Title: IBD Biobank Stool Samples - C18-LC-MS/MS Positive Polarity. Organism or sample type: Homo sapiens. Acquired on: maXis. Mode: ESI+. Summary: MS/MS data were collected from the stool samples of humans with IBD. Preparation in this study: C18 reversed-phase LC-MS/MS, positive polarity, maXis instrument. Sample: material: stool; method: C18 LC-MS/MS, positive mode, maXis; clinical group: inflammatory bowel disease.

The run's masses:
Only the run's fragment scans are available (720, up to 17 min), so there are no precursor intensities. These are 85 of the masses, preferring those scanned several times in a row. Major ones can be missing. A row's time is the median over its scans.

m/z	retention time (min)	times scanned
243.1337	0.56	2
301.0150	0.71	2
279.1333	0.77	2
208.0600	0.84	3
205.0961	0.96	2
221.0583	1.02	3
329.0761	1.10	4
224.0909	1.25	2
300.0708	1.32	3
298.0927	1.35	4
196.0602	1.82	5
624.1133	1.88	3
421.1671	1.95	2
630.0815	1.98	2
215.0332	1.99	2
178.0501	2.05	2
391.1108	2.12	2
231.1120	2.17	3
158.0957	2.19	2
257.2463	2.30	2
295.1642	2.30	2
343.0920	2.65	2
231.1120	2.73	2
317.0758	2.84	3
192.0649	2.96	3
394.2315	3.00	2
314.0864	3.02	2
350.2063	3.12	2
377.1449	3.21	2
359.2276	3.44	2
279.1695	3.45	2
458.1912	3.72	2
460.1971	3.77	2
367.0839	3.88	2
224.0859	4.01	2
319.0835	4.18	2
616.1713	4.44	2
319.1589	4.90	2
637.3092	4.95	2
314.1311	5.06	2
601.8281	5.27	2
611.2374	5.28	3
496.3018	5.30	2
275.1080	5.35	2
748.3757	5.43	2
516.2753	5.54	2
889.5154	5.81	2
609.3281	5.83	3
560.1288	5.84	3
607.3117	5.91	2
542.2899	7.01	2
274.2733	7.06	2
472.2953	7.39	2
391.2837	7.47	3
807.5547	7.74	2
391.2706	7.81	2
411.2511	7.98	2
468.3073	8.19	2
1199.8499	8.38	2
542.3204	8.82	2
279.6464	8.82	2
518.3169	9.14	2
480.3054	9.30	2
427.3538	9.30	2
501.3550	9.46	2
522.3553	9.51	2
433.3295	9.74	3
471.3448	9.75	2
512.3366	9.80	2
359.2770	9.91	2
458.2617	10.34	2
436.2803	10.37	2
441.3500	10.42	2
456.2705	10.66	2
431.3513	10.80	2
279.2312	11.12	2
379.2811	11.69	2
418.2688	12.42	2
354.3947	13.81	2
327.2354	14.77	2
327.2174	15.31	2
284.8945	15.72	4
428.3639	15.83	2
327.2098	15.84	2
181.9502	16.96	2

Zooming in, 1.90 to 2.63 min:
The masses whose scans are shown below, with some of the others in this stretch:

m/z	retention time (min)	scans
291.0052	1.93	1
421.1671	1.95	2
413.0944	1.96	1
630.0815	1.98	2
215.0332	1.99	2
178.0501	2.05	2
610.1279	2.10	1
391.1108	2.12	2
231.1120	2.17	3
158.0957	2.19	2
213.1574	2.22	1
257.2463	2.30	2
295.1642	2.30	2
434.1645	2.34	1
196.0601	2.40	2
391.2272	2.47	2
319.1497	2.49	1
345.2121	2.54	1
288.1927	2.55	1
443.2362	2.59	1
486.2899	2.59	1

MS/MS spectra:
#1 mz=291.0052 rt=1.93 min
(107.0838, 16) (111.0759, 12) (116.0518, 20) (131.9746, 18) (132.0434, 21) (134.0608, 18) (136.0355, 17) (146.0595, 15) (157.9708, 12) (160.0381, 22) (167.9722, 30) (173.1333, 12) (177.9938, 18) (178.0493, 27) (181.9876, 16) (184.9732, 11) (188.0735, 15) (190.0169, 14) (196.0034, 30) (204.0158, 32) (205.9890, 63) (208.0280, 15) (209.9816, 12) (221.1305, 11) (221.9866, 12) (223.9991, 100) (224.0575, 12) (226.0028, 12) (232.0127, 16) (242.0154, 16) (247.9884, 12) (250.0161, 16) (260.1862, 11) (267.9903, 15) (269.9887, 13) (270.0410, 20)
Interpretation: Likely metal adduct ion. Confidence 0.54.

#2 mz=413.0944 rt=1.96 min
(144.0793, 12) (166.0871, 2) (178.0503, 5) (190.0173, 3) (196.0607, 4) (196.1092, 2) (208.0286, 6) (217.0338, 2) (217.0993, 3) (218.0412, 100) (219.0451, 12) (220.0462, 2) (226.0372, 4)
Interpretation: Composition C18H18N2NaO8+; not identified further. Confidence 0.97.
Peaks:
  218.0412: C9H9NNaO4+
  196.0607: C9H10NO4+
  178.0503: C9H8NO3+
  144.0793: C10H10N+

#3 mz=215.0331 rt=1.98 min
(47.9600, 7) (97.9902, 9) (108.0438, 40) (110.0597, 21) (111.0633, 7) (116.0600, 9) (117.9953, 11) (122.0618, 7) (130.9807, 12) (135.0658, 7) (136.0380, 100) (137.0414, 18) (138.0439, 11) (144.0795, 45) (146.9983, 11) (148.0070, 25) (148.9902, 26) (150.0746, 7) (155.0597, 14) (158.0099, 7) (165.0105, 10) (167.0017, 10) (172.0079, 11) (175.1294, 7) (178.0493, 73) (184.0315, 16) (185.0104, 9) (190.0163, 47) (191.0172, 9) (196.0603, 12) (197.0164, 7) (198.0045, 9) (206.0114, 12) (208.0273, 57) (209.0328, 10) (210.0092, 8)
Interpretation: Reads as calcium adduct ion (CaC6H11N2O4+). Confidence 0.74.

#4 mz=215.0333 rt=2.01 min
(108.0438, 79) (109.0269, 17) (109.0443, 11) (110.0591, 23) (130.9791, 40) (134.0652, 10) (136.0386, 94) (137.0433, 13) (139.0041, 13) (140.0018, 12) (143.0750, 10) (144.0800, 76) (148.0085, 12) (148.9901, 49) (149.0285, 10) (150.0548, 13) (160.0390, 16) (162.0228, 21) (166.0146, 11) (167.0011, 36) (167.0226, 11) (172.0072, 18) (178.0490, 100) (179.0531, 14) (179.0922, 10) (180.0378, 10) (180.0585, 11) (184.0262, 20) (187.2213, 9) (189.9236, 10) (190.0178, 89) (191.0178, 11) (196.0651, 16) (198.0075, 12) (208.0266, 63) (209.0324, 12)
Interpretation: Reads as calcium adduct ion (CaC6H11N2O4+). Confidence 0.74.

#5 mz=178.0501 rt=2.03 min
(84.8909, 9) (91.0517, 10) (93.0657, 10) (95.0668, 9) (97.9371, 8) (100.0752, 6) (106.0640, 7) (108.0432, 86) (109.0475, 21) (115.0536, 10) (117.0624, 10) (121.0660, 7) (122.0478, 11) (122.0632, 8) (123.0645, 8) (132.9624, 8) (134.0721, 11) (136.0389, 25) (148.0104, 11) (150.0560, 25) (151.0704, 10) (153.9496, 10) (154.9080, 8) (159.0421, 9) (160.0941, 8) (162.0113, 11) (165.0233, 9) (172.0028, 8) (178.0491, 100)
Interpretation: Best ion formula, uncertain: C9H8NO3+.

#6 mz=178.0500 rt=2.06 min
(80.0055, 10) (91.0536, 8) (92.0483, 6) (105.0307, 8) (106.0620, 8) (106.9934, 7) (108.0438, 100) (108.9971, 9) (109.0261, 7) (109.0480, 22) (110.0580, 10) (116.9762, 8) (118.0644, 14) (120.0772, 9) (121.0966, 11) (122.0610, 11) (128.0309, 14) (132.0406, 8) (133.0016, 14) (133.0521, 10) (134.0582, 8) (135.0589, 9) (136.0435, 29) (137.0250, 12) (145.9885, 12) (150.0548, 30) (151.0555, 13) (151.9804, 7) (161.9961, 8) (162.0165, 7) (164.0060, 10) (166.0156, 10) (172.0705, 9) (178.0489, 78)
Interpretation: Best ion formula, uncertain: C9H8NO3+.

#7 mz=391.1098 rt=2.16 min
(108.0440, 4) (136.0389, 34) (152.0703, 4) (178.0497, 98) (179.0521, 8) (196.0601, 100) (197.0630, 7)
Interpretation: Composition C18H19N2O8+; not identified further. Confidence 1.00. Class: Benzene and substituted derivatives.
Peaks:
  196.0601: C9H10NO4+
  178.0497: C9H8NO3+
  152.0703: C8H10NO2+
  136.0389: C7H6NO2+

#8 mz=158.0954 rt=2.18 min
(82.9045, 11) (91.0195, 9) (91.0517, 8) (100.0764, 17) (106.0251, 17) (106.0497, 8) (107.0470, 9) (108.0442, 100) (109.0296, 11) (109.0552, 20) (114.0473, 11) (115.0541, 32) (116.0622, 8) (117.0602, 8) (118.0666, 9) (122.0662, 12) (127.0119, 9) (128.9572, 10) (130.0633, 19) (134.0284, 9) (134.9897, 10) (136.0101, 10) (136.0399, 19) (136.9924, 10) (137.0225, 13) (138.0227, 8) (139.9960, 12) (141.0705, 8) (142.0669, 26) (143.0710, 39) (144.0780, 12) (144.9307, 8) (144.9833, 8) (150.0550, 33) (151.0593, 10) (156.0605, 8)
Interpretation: Best ion formula, uncertain: C11H12N+. A better scan would help confirm this. Some main peaks are unassigned, so the spectrum may be mixed.

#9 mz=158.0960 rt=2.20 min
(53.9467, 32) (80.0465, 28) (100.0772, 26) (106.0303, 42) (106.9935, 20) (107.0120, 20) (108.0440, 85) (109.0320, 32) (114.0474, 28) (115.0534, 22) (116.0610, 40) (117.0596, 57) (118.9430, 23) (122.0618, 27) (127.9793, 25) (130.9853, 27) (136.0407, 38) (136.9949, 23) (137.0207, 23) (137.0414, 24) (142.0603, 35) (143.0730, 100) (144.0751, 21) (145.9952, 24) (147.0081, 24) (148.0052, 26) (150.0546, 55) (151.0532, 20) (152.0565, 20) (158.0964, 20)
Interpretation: Best ion formula, uncertain: C11H12N+. Possibly formed in the source. Some main peaks are unassigned, so the spectrum may be mixed.

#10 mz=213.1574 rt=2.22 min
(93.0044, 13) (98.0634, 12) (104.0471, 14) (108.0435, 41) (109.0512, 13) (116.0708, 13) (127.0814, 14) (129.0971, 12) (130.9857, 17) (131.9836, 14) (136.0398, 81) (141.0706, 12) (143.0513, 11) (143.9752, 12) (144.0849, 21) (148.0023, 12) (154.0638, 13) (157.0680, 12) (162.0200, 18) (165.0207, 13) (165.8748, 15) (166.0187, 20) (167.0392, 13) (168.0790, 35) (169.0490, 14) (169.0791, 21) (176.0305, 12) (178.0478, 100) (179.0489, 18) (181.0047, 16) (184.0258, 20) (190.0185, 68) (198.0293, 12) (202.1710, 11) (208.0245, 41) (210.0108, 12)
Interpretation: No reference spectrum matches. No formula scored well.

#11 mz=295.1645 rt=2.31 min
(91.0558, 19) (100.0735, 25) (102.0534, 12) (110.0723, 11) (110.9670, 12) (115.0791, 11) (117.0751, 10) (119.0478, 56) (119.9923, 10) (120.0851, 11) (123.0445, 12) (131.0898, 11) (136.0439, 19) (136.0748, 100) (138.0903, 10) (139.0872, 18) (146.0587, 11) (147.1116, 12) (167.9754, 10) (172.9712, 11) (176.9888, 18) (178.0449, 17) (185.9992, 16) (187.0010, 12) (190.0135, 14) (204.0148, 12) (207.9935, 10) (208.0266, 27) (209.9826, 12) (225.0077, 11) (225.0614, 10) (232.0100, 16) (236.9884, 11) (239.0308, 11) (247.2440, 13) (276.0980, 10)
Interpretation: C15H23N2O4+; most likely C15H22N2O4 as [M+H]+. No structure assigned. Some main peaks are unassigned, so the spectrum may be mixed.

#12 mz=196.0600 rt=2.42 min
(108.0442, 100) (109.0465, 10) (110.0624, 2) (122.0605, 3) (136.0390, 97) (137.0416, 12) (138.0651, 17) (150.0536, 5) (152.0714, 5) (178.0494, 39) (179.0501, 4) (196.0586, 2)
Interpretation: [M+H]+ of C9H9NO4; probably N-Acetyl Mesalazine, CC(=O)Nc1ccc(O)c(C(=O)O)c1 or a near isomer. Confidence 0.73. Class: Benzene and substituted derivatives.
Possible structures for C9H9NO4 [M+H]+ (probability):
  N-Acetyl Mesalazine, CC(=O)Nc1ccc(O)c(C(=O)O)c1, p=42%
  none of these, p=58%
Peaks:
  196.0586: C9H10NO4+ (precursor)
  178.0494: C9H8NO3+ loss of H2O
  150.0536: C8H8NO2+ loss of CH2O2
  136.0390: C7H6NO2+ loss of C2H4O2
  108.0442: C6H6NO+ loss of C3H4O3

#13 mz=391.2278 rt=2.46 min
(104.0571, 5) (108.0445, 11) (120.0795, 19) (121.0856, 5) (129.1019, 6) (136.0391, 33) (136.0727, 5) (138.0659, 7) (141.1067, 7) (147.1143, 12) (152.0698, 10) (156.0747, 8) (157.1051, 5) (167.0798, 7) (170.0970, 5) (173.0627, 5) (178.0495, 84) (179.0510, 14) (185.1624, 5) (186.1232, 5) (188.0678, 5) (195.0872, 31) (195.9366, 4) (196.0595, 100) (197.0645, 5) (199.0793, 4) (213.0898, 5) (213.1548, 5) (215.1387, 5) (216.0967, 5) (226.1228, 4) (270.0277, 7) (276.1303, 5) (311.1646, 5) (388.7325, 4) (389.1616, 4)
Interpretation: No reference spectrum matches. No formula scored well. By mass alone: 170.0970 C12H12N+, 108.0445 C6H6NO+.

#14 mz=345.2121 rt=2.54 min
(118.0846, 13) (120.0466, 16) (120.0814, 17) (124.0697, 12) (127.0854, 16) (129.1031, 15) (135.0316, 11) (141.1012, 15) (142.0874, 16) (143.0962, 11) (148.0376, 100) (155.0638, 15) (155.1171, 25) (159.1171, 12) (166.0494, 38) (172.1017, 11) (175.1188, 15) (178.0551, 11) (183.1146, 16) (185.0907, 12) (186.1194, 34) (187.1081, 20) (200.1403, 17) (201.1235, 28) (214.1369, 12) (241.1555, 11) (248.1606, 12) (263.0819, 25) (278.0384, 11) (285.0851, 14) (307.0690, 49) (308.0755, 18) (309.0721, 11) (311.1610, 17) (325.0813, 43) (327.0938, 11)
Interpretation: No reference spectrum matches. No formula scored well. By mass alone: 159.1171 C12H15+, 120.0814 C8H10N+, 118.0846 C5H12NO2+.

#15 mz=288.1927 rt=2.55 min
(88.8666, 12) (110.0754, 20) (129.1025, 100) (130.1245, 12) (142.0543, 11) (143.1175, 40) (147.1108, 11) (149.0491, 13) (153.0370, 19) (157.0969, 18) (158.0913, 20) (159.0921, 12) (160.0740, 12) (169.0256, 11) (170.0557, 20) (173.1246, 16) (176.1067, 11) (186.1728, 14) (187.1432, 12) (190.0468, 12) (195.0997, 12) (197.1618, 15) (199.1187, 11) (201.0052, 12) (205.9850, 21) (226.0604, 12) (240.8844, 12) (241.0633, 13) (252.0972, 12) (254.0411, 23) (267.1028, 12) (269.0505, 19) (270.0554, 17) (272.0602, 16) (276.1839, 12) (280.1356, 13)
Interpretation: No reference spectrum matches. No formula scored well. By mass alone: 129.1025 C6H13N2O+.

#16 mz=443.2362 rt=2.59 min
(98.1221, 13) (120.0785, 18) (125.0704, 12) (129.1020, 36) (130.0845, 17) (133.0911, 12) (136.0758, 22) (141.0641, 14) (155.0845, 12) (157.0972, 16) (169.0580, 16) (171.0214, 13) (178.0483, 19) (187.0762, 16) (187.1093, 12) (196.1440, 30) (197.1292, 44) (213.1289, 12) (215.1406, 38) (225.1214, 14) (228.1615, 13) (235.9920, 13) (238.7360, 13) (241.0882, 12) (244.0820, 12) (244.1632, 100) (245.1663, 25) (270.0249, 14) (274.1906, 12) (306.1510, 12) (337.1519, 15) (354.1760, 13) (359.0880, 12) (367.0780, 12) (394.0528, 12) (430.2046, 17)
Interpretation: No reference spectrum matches. No formula scored well. By mass alone: 155.0845 C12H11+, 136.0758 C8H10NO+.

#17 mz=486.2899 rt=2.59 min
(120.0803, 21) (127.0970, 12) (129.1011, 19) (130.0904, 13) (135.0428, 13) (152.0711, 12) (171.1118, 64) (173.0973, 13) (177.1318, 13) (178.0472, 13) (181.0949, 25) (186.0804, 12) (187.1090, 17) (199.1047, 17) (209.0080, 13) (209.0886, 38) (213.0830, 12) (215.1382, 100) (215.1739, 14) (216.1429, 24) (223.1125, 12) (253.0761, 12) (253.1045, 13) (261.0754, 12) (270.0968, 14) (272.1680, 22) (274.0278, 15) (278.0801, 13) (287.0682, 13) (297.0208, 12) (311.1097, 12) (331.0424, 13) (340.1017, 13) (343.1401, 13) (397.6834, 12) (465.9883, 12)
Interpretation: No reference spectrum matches. No formula scored well. By mass alone: 152.0711 C8H10NO2+, 120.0803 C8H10N+.

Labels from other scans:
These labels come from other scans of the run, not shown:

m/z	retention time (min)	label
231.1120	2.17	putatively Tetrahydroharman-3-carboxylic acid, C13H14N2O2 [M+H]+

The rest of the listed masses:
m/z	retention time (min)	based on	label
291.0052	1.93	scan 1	probably a metal adduct ion
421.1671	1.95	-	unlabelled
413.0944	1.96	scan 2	C18H18N2NaO8+
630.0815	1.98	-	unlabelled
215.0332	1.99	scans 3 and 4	probably a calcium adduct ion
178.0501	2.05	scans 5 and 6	tentatively C9H8NO3+
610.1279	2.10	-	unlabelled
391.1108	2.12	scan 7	C18H19N2O8+
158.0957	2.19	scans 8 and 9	tentatively C11H12N+ (the spectrum may be mixed)
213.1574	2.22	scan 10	unlabelled
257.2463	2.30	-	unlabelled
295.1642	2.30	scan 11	probably C15H22N2O4 [M+H]+ (the spectrum may be mixed)
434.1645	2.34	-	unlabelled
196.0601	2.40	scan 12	likely N-Acetyl Mesalazine or an isomer, C9H9NO4 [M+H]+
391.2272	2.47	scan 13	unlabelled
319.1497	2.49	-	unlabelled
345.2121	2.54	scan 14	unlabelled
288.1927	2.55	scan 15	unlabelled
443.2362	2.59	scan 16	unlabelled
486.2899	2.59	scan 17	unlabelled